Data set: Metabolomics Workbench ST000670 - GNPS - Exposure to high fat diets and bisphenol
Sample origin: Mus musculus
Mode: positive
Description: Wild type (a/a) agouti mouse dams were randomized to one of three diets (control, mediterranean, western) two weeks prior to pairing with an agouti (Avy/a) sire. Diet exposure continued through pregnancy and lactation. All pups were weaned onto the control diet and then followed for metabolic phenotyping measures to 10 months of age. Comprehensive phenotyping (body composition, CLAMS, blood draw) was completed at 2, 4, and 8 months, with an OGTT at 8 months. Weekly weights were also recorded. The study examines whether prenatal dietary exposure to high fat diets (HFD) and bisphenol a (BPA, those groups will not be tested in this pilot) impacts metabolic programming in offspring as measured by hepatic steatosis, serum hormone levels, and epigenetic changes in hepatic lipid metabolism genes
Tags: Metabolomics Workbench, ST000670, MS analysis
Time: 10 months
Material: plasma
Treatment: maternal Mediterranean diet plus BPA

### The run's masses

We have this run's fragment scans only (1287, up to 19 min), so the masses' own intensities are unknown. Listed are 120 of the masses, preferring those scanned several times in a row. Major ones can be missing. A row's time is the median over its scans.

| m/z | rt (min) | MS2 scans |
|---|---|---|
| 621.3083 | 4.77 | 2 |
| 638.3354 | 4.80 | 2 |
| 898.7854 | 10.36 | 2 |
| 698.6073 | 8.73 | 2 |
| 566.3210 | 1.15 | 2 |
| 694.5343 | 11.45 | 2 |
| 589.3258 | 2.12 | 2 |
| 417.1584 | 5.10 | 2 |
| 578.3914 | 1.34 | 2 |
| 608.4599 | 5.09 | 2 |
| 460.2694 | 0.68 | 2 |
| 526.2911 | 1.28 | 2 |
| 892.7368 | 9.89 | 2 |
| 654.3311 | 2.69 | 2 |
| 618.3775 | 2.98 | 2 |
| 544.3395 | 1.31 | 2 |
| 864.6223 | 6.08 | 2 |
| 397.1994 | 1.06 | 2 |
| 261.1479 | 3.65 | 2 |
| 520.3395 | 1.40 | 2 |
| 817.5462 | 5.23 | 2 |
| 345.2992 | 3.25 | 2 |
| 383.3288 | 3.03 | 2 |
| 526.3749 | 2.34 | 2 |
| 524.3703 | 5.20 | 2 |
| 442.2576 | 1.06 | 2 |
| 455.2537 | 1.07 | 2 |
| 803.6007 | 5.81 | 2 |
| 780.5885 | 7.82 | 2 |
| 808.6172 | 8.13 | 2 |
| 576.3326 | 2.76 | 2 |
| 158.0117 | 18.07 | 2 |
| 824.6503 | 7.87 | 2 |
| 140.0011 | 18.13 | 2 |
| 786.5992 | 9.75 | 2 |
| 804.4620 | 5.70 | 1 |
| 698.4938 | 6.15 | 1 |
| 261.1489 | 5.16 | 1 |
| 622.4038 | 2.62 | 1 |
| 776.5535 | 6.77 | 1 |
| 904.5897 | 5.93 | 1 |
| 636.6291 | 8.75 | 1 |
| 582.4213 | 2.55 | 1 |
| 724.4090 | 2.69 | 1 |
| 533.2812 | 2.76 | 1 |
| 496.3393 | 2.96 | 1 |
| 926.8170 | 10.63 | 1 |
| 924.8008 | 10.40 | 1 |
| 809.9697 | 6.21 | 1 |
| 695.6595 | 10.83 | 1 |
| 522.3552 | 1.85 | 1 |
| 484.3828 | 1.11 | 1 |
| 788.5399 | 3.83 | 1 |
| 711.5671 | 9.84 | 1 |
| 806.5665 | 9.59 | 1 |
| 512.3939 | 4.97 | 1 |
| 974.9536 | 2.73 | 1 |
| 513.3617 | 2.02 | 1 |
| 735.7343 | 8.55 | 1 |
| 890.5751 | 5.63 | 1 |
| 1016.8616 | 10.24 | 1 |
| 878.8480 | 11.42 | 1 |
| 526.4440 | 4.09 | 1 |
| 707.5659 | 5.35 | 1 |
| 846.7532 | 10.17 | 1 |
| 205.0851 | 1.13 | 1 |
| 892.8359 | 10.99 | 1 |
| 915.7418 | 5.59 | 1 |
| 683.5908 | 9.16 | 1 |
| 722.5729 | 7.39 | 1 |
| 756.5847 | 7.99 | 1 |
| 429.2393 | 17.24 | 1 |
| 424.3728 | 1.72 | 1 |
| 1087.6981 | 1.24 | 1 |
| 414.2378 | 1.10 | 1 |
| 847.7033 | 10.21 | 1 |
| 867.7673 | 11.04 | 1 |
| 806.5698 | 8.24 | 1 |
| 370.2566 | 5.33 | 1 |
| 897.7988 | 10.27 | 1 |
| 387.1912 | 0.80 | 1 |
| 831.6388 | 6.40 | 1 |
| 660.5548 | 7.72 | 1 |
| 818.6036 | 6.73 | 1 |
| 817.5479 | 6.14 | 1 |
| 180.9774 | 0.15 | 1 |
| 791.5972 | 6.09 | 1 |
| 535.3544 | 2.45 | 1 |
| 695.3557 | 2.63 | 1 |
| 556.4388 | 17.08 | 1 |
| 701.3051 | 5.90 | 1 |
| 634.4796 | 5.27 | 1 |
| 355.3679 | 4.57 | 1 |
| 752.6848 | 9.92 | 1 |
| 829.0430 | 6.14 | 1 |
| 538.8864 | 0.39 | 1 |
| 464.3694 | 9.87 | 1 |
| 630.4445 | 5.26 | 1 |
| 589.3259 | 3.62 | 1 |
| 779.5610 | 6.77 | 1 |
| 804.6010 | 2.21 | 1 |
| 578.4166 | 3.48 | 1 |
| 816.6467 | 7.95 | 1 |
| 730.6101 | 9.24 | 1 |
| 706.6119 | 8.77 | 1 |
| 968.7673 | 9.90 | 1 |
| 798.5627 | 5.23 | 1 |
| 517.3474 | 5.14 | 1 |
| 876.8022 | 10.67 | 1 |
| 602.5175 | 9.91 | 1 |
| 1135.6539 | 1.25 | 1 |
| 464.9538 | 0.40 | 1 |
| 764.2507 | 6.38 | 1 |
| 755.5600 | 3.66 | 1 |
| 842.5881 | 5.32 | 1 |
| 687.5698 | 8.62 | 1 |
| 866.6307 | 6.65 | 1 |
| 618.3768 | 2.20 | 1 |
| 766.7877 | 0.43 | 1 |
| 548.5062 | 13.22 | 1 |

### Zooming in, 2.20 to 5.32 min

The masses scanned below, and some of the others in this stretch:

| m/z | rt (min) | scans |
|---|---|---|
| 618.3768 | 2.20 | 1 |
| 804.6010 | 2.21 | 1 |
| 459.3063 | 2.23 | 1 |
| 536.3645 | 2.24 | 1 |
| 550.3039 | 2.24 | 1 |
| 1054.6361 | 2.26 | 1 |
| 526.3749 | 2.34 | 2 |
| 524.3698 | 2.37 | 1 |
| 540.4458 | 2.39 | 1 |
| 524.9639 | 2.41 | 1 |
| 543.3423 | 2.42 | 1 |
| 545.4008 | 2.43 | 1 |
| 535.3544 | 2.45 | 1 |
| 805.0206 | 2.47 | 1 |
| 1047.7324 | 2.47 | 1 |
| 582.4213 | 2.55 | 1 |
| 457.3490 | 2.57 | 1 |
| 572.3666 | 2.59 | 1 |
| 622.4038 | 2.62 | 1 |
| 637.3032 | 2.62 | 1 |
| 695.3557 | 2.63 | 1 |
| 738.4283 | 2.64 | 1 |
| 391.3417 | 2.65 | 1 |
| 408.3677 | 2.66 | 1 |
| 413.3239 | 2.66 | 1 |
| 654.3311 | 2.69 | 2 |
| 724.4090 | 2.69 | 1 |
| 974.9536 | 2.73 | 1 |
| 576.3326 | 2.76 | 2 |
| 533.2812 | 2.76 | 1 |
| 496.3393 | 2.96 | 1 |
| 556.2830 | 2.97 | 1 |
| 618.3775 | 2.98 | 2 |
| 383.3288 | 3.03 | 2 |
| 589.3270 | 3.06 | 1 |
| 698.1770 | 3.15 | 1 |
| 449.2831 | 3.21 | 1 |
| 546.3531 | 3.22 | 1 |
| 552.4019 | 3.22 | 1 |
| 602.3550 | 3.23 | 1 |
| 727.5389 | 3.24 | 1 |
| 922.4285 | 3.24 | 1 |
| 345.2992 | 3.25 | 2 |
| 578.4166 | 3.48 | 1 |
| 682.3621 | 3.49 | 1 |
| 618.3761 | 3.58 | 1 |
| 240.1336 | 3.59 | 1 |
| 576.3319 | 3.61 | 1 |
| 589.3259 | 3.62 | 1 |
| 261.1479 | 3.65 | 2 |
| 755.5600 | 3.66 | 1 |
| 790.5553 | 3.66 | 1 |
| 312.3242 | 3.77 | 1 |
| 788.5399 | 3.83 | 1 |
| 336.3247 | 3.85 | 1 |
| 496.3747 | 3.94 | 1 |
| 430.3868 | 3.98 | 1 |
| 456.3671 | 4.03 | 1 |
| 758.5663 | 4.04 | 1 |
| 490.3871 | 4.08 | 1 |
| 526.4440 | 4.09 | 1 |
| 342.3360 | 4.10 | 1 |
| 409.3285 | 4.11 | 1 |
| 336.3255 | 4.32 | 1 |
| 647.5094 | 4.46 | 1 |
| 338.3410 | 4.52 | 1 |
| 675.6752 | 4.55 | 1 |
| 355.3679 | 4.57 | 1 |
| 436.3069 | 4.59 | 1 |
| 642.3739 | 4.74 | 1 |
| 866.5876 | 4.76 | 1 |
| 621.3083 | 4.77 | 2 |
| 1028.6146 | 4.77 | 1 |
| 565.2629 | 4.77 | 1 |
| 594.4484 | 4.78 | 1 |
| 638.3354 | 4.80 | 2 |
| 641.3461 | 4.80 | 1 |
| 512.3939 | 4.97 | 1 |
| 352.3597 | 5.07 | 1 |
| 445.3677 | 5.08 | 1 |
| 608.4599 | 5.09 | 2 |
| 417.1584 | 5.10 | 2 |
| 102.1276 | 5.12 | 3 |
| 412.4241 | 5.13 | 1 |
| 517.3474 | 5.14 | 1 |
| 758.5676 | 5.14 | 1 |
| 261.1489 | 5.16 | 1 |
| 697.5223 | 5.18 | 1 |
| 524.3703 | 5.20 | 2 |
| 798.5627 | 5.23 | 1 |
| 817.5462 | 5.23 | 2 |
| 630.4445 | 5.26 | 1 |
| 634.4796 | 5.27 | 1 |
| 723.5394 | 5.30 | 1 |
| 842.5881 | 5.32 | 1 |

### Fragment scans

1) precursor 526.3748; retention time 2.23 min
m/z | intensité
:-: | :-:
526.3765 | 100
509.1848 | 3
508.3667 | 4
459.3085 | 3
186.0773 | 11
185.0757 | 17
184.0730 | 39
Tentative composition C26H55NO7P+. The selected precursor is its M+2 isotope peak. Confidence 0.81.

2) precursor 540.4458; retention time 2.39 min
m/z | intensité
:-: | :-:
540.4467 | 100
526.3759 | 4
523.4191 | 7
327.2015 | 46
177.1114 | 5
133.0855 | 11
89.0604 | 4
Likely formula C28H58O8 ([M+NH4]+, ion C28H62NO8+). Confidence 0.87.
Fragment ions: 327.2015 = C14H31O8+; 523.4191 = C28H59O8+; 540.4467 = precursor
Chance of each structure for C28H58O8 [M+NH4]+: CCCCCCCCCCCCCCOCCOCCOCCOCCOCCOCCOCCO (0.26); CCCCCCCCCCCCC(C)OCCOCCOCCOCCOCCOCCOCCO (in silico) (0.06); none of these (0.68)

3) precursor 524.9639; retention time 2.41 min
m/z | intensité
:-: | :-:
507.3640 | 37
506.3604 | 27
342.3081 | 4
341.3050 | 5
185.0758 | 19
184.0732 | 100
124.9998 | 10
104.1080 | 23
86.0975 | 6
Small ions: 104.1080 C5H14NO+, 86.0975 C5H12N+. Commonly read as 104.1080 (choline), though other structures fit. Formula: undetermined. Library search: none.

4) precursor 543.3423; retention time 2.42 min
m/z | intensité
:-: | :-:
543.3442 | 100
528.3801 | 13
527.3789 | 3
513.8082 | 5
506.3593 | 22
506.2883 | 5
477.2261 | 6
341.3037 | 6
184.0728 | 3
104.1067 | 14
Small ions: 104.1067 C5H14NO+. Commonly read as 104.1067 (choline), though other structures fit. Formula: undetermined. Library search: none.

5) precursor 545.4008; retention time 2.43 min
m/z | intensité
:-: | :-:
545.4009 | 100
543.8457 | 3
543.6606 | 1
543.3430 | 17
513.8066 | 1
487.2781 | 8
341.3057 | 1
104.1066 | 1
Elutes with scan 2, and together they fit one molecule, C28H58O8, as [M+NH4]+ there and [M+Na]+ here. So this ion is probably C28H58NaO8+.

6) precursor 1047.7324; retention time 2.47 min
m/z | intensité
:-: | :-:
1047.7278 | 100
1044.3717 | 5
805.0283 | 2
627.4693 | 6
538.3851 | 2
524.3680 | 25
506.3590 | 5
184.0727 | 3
Ion formula C52H109N2O14P2+; adduct and structure open.

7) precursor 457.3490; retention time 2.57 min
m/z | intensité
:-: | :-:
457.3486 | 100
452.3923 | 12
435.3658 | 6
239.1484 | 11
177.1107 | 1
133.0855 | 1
Likely formula C24H50O6 ([M+Na]+, ion C24H50NaO6+).

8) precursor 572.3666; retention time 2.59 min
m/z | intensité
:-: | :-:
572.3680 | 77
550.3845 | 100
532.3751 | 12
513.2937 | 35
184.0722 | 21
Ion formula C28H56NNaO7P+; adduct and structure open.

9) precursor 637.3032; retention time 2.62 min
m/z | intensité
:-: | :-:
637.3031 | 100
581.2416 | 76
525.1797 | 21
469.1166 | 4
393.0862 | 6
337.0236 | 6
Tentative composition C33H51O8P2+. Another ion of the same compound would help confirm this. Confidence 0.76.
Fragment ions: 393.0862 = C15H23O8P2+; 469.1166 = C21H27O8P2+; 525.1797 = C25H35O8P2+; 581.2416 = C29H43O8P2+; 637.3031 = precursor

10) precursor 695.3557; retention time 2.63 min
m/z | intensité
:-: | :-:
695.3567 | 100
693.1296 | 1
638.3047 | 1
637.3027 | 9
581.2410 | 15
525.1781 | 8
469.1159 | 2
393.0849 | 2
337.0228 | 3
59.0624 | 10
Tentative composition C35H57N2O8P2+. Another ion of the same compound would help confirm this. Confidence 0.74.
Fragment ions: 469.1159 = C21H27O8P2+; 525.1781 = C25H35O8P2+; 581.2410 = C29H43O8P2+; 637.3027 = C33H51O8P2+; 695.3567 = precursor

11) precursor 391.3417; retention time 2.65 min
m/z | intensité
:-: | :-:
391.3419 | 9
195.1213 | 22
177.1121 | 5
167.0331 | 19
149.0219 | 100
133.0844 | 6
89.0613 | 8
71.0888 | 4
Ion formula C22H47O5+; adduct and structure open. Another ion of the same compound would help confirm this.

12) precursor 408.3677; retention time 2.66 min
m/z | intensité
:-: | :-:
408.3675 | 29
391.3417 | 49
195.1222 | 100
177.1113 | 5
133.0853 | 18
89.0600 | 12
Tentatively 2-[2-[2-(2-tetradecoxyethoxy)ethoxy]ethoxy]ethanol, CCCCCCCCCCCCCCOCCOCCOCCOCCO or a related isomer (C22H46O5, [M+NH4]+). Confidence 0.51. Likely class: Organooxygen compounds.
Fragment ions: 195.1222 = C8H19O5+; 391.3417 = C22H47O5+; 408.3675 = precursor

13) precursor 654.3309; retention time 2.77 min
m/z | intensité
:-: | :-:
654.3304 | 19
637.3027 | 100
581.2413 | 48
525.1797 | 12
Tentatively CC(C)(C)c1ccc(OP2(=O)OCC3(CO2)COP(=O)(Oc2ccc(C(C)(C)C)cc2C(C)(C)C)OC3)c(C(C)(C)C)c1 (C33H50O8P2, [M+NH4]+). Confidence 0.63.
Fragment ions: 525.1797 = C25H35O8P2+; 581.2413 = C29H43O8P2+; 637.3027 = C33H51O8P2+; 654.3304 = precursor
Chance of each structure for C33H50O8P2 [M+NH4]+: CC(C)(C)c1ccc(OP2(=O)OCC3(CO2)COP(=O)(Oc2ccc(C(C)(C)C)cc2C(C)(C)C)OC3)c(C(C)(C)C)c1 (0.63); none of these (0.37)

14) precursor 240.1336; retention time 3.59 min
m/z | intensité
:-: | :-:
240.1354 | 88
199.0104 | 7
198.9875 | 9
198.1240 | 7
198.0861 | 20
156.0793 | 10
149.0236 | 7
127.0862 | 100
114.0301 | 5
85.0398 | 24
Tentative composition C11H18N3O3+. Confidence 0.59.
Fragment ions: 85.0398 = C3H5N2O+; 114.0301 = C3H4N3O2+; 127.0862 = C6H11N2O+; 198.0861 = C8H12N3O3+; 198.1240 = C9H16N3O2+; 240.1354 = precursor

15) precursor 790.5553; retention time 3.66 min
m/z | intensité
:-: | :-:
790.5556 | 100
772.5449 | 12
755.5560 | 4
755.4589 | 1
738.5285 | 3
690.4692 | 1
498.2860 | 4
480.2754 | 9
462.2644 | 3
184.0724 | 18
Tentative composition C42H81NO10P+. A better scan would help confirm this. Confidence 0.86.
Fragment ions: 184.0724 = C5H15NO4P+; 462.2644 = C22H41NO7P+; 690.4692 = C36H69NO9P+; 738.5285 = C38H77NO10P+; 772.5449 = C42H79NO9P+; 790.5556 = precursor

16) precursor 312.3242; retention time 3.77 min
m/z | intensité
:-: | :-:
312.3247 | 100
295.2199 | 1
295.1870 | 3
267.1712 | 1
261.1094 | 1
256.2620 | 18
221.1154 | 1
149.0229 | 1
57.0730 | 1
Likely formula C20H41NO ([M+H]+, ion C20H42NO+). Confidence 0.94.
Fragment ions: 256.2620 = C16H34NO+; 312.3247 = precursor

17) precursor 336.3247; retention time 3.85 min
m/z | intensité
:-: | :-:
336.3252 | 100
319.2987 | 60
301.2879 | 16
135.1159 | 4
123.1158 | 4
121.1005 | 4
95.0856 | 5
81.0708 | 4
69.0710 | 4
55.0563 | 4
Ion formula C22H42NO+; adduct and structure open. Confidence 0.99.
Fragment ions: 69.0710 = C5H9+; 81.0708 = C6H9+; 95.0856 = C7H11+; 121.1005 = C9H13+; 123.1158 = C9H15+; 135.1159 = C10H15+; 301.2879 = C22H37+; 319.2987 = C22H39O+; 336.3252 = precursor

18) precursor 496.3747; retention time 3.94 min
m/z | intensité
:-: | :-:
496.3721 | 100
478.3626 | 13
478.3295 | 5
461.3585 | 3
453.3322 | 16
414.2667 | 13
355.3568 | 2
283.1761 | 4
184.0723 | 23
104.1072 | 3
Ion formula C25H55NO6P+; adduct and structure open. Confidence 0.92. Likely class: Glycerophospholipids.
Fragment ions: 104.1072 = C5H14NO+; 184.0723 = C5H15NO4P+; 355.3568 = C23H47O2+; 453.3322 = C23H50O6P+; 478.3626 = C25H53NO5P+; 496.3721 = precursor

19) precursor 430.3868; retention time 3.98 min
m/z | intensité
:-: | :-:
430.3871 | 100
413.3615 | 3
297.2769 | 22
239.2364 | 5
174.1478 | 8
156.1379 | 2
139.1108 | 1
Ion formula C25H52NO4+; adduct and structure open. Confidence 1.00. Likely class: Fatty Acyls.
Fragment ions: 139.1108 = C9H15O+; 156.1379 = C9H18NO+; 174.1478 = C9H20NO2+; 239.2364 = C16H31O+; 297.2769 = C19H37O2+; 413.3615 = C25H49O4+; 430.3871 = precursor

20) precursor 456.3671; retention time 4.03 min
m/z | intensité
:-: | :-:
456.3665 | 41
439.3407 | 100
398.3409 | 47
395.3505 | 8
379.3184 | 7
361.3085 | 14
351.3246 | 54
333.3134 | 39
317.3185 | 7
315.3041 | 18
Ion formula C26H50NO5+; adduct and structure open. Confidence 0.99.
Fragment ions: 315.3041 = C23H39+; 317.3185 = C23H41+; 333.3134 = C23H41O+; 351.3246 = C23H43O2+; 361.3085 = C24H41O2+; 379.3184 = C24H43O3+; 395.3505 = C25H47O3+; 439.3407 = C26H47O5+; 456.3665 = precursor

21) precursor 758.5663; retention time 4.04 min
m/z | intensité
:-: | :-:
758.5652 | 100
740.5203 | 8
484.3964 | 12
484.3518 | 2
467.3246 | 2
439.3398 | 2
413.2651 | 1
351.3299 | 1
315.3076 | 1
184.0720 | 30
[M+H]+ of PC 34:2, C42H80NO8P (rule-based lipid annotation). Sum composition; the individual chains are not resolved.
Fragment ions: 184.0720 = C5H15NO4P+; 439.3398 = C26H47O5+; 484.3964 = C28H54NO5+; 758.5652 = precursor

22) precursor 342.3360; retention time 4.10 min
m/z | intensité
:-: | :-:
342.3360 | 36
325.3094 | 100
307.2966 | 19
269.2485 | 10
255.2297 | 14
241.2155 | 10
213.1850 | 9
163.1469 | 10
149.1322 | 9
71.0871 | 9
Ion formula C21H44NO2+; adduct and structure open. Confidence 0.99.
Fragment ions: 149.1322 = C11H17+; 163.1469 = C12H19+; 213.1850 = C13H25O2+; 241.2155 = C15H29O2+; 255.2297 = C16H31O2+; 269.2485 = C17H33O2+; 325.3094 = C21H41O2+; 342.3360 = precursor
Chance of each structure for C21H40O2 [M+NH4]+: 10-[(1R,2S)-2-octylcyclopropyl]decanoic acid, CCCCCCCCC1CC1CCCCCCCCCC(=O)O (0.10); none of these (0.90)

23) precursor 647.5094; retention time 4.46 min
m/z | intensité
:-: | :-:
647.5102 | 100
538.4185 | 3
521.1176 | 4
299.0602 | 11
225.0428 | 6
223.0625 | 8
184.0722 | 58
Fragments are those of a sphingomyelin. Mass fits SM 30:1;O2, C35H71N2O6P, as [M+H]+.
Fragment ions: 184.0722 = C5H15NO4P+; 538.4185 = C28H61NO6P+; 647.5102 = precursor

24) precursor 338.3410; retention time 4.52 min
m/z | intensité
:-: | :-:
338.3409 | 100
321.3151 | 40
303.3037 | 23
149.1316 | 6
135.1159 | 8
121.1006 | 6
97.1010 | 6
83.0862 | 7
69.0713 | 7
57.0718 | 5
Lipid FA 22:1 amide (C22H43NO, [M+H]+), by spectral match.
Fragment ions: 83.0862 = C6H11+; 97.1010 = C7H13+; 121.1006 = C9H13+; 135.1159 = C10H15+; 149.1316 = C11H17+; 303.3037 = C22H39+; 321.3151 = C22H41O+; 338.3409 = precursor

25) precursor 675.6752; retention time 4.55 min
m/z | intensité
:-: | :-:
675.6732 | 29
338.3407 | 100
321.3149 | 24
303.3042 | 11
Appears at about the same time as scan 24, and the two masses fit one molecule, C22H43NO, as [M+H]+ there and [2M+H]+ here. The ion is then C44H87N2O2+.
Fragment ions: 303.3042 = C22H39+; 321.3149 = C22H41O+; 338.3407 = C22H44NO+; 675.6732 = precursor

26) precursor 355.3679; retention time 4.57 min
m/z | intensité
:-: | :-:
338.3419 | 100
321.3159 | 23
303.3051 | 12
Elutes with scan 24, and the two masses fit one molecule, C22H43NO, as [M+H]+ there and [M+NH4]+ here. The ion is then C22H47N2O+.
Fragment ions: 338.3419 = C22H44NO+

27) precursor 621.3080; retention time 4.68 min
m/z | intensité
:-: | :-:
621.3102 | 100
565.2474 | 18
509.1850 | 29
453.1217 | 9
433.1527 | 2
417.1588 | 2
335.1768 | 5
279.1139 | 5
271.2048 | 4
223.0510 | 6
Likely formula C33H50O7P2 ([M+H]+, ion C33H51O7P2+). Confidence 0.94.
Fragment ions: 223.0510 = C11H12O3P+; 271.2048 = C19H27O+; 279.1139 = C15H20O3P+; 417.1588 = C19H31O6P2+; 433.1527 = C19H31O7P2+; 453.1217 = C21H27O7P2+; 509.1850 = C25H35O7P2+; 565.2474 = C29H43O7P2+; 621.3102 = precursor

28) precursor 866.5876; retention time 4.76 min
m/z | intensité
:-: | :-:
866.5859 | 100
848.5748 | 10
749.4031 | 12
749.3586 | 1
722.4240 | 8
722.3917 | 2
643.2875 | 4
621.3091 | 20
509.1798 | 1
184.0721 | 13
Tentative composition C48H85NO10P+.

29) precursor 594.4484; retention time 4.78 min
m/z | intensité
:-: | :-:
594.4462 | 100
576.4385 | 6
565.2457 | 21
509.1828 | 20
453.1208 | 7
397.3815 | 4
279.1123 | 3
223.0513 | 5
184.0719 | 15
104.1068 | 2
Level 3: LPC 23:0 | C31H64NO7P | [M+H]+.
Fragment ions: 104.1068 = C5H14NO+; 184.0719 = C5H15NO4P+; 223.0513 = C11H12O3P+; 279.1123 = C15H20O3P+; 397.3815 = C29H49+; 576.4385 = C31H63NO6P+; 594.4462 = precursor

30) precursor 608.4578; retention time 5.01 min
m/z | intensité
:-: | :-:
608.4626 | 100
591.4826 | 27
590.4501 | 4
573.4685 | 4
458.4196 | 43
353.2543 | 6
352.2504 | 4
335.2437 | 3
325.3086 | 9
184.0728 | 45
A weak lead: LPC 24:0, C32H66NO7P, [M+H]+. Confidence 0.67.
Fragment ions: 184.0728 = C5H15NO4P+; 325.3086 = C21H41O2+; 458.4196 = C27H56NO4+; 590.4501 = C32H65NO6P+; 608.4626 = precursor

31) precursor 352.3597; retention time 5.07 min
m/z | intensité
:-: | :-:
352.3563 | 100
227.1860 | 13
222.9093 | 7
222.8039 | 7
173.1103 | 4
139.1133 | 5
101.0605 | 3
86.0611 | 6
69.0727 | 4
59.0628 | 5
Small ions: 101.0605 C5H9O2+, 86.0611 C4H8NO+. Formula: undetermined. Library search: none.

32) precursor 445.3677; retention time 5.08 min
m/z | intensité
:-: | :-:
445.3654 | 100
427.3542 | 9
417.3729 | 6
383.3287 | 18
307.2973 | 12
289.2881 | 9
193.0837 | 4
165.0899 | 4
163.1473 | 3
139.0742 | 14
Ion formula C29H49O3+; adduct and structure open. Confidence 0.98.
Fragment ions: 139.0742 = C8H11O2+; 163.1473 = C12H19+; 165.0899 = C10H13O2+; 289.2881 = C21H37+; 307.2973 = C21H39O+; 383.3287 = C27H43O+; 417.3729 = C28H49O2+; 427.3542 = C29H47O2+; 445.3654 = precursor

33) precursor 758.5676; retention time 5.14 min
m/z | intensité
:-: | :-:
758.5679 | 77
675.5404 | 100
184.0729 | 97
Lipid: PC 34:2 (C42H80NO8P, [M+H]+).
Fragment ions: 184.0729 = C5H15NO4P+; 758.5679 = precursor

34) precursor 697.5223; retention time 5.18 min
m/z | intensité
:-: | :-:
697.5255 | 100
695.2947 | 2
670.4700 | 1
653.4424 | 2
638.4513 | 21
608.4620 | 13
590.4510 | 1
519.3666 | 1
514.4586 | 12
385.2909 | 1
Likely formula C37H75N2O6P ([M+Na]+, ion C37H75N2NaO6P+). Confidence 0.97. Likely class: Sphingolipids.
Fragment ions: 638.4513 = C34H66NNaO6P+; 697.5255 = precursor

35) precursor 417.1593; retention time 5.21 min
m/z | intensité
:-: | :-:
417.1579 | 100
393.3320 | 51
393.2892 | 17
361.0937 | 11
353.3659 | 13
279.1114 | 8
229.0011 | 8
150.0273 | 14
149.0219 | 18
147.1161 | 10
Tentative composition C19H31O6P2+. A better scan would help confirm this.

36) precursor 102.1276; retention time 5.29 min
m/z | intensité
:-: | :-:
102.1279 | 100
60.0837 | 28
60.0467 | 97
Tentative composition C6H16N+.

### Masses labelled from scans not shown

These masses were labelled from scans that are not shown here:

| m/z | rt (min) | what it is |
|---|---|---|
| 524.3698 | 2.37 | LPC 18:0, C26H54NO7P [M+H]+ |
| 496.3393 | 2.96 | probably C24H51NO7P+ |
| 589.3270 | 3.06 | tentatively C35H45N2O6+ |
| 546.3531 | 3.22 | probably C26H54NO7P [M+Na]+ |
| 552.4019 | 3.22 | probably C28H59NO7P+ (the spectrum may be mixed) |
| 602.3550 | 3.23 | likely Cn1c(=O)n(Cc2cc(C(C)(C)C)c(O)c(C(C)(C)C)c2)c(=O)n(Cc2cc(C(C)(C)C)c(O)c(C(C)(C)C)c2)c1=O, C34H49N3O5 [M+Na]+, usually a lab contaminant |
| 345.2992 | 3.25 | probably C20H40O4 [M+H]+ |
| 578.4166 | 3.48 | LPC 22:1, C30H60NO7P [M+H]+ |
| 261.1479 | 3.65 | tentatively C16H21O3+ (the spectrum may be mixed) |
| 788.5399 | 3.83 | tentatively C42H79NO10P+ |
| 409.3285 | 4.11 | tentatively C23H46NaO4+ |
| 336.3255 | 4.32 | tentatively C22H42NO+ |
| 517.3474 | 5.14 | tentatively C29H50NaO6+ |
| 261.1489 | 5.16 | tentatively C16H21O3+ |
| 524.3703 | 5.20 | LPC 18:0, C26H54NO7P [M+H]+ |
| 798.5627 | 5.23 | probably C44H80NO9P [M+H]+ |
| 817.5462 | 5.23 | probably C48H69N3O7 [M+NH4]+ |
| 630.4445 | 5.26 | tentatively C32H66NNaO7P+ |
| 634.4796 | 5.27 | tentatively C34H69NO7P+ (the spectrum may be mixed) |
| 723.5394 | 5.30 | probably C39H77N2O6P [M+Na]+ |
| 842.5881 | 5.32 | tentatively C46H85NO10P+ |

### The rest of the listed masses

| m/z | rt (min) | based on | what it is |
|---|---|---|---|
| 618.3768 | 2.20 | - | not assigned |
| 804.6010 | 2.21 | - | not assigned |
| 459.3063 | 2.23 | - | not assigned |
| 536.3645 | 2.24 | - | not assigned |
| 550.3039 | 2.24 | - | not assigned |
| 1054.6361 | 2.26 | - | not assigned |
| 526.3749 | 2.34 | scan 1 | perhaps an isotope peak of C26H55NO7P+ |
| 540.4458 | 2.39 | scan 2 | probably C28H58O8 [M+NH4]+, in a PEG-type series, so probably a contaminant |
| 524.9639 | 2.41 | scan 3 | not assigned |
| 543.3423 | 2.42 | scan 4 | not assigned |
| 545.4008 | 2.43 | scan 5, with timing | probably [M+Na]+ of the molecule that gives 540.4458 (C28H58O8), in a PEG-type series, so probably a contaminant |
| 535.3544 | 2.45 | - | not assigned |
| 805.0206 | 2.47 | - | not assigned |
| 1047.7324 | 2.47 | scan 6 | probably C52H109N2O14P2+ |
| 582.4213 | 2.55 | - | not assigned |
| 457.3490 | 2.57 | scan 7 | probably C24H50O6 [M+Na]+ |
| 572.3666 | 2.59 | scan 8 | probably C28H56NNaO7P+ |
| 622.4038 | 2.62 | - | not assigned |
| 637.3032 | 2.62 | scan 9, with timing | probably [M+H]+ of the molecule that gives 654.3311 (C33H50O8P2), usually a lab contaminant |
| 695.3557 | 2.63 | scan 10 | tentatively C35H57N2O8P2+ |
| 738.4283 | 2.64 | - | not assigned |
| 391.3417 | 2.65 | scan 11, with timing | probably [M+H]+ of the molecule that gives 408.3677 (C22H46O5), usually a lab contaminant |
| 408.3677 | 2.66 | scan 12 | tentatively 2-[2-[2-(2-tetradecoxyethoxy)ethoxy]ethoxy]ethanol or an isomer, C22H46O5 [M+NH4]+, usually a lab contaminant |
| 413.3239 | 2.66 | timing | probably [M+Na]+ of the molecule that gives 408.3677 (C22H46O5), usually a lab contaminant |
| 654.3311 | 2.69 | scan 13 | tentatively CC(C)(C)c1ccc(OP2(=O)OCC3(CO2)COP(=O)(Oc2ccc(C(C)(C)C)cc2C(C)(C)C)OC3)c(C(C)(C)C)c1, C33H50O8P2 [M+NH4]+, usually a lab contaminant |
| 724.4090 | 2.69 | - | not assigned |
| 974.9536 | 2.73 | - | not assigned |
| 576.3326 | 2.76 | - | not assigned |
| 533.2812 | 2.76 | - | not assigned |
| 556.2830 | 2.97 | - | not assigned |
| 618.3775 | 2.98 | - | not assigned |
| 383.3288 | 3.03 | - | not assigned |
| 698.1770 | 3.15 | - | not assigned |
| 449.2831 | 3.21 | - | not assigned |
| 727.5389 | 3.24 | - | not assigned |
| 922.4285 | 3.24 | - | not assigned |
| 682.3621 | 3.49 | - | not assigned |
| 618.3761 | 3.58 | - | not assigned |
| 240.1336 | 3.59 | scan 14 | tentatively C11H18N3O3+ |
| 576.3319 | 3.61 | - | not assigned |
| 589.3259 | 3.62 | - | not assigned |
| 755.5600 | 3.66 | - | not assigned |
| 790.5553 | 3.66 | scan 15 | tentatively C42H81NO10P+ |
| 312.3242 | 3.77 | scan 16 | probably C20H41NO [M+H]+ |
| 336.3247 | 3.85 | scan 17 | C22H42NO+ |
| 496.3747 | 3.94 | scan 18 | C25H55NO6P+ |
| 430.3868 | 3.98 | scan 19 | C25H52NO4+ |
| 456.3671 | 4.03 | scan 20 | C26H50NO5+ |
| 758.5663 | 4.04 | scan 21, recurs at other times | PC 34:2, C42H80NO8P [M+H]+ (perhaps background, or a peak's tail) |
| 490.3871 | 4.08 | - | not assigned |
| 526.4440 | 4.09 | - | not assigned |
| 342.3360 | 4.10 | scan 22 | C21H44NO2+ |
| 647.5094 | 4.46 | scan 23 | SM 30:1;O2, C35H71N2O6P [M+H]+ |
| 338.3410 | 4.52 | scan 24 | putatively FA 22:1 amide, C22H43NO [M+H]+, usually a lab contaminant |
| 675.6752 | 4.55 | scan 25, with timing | probably [2M+H]+ of the molecule that gives 338.3410 (putatively FA 22:1 amide), usually a lab contaminant |
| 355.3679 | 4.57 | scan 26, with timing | probably [M+NH4]+ of the molecule that gives 338.3410 (putatively FA 22:1 amide), usually a lab contaminant |
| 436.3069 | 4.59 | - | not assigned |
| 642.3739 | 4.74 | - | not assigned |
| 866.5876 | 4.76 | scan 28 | tentatively C48H85NO10P+ |
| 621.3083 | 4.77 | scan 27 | probably C33H50O7P2 [M+H]+ |
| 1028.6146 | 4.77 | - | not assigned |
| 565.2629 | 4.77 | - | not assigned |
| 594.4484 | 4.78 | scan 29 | LPC 23:0, C31H64NO7P [M+H]+ |
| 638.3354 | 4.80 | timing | probably [M+NH4]+ of the molecule that gives 621.3083 (C33H50O7P2) |
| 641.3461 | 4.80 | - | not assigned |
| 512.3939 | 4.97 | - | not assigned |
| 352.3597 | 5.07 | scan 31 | not assigned |
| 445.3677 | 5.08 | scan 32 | C29H49O3+ |
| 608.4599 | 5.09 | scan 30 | tentatively LPC 24:0, C32H66NO7P [M+H]+ |
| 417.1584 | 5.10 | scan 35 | tentatively C19H31O6P2+ |
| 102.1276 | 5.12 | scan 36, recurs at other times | tentatively C6H16N+ (perhaps background, or a peak's tail) |
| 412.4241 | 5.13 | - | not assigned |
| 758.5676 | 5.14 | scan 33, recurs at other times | PC 34:2, C42H80NO8P [M+H]+ (perhaps background, or a peak's tail) |
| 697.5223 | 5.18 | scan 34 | probably C37H75N2O6P [M+Na]+ |

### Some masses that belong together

- At 2.39 min, 2 masses probably come from one molecule, C28H58O8, in a PEG-type series, so probably a contaminant: 540.4458 [M+NH4]+ and 545.4008 [M+Na]+.
- At 2.66 min, 3 masses probably come from one molecule, tentatively 2-[2-[2-(2-tetradecoxyethoxy)ethoxy]ethoxy]ethanol or an isomer (C22H46O5), usually a lab contaminant: 408.3677 [M+NH4]+, 391.3417 [M+H]+ and 413.3239 [M+Na]+.
- At 2.69 min, 2 masses probably come from one molecule, tentatively CC(C)(C)c1ccc(OP2(=O)OCC3(CO2)COP(=O)(Oc2ccc(C(C)(C)C)cc2C(C)(C)C)OC3)c(C(C)(C)C)c1 (C33H50O8P2), usually a lab contaminant: 654.3311 [M+NH4]+ and 637.3032 [M+H]+.
- At 4.52 min, 3 masses probably come from one molecule, putatively FA 22:1 amide (C22H43NO), usually a lab contaminant: 338.3410 [M+H]+, 355.3679 [M+NH4]+ and 675.6752 [2M+H]+.
- At 4.77 min, 2 masses probably come from one molecule, C33H50O7P2: 621.3083 [M+H]+ and 638.3354 [M+NH4]+.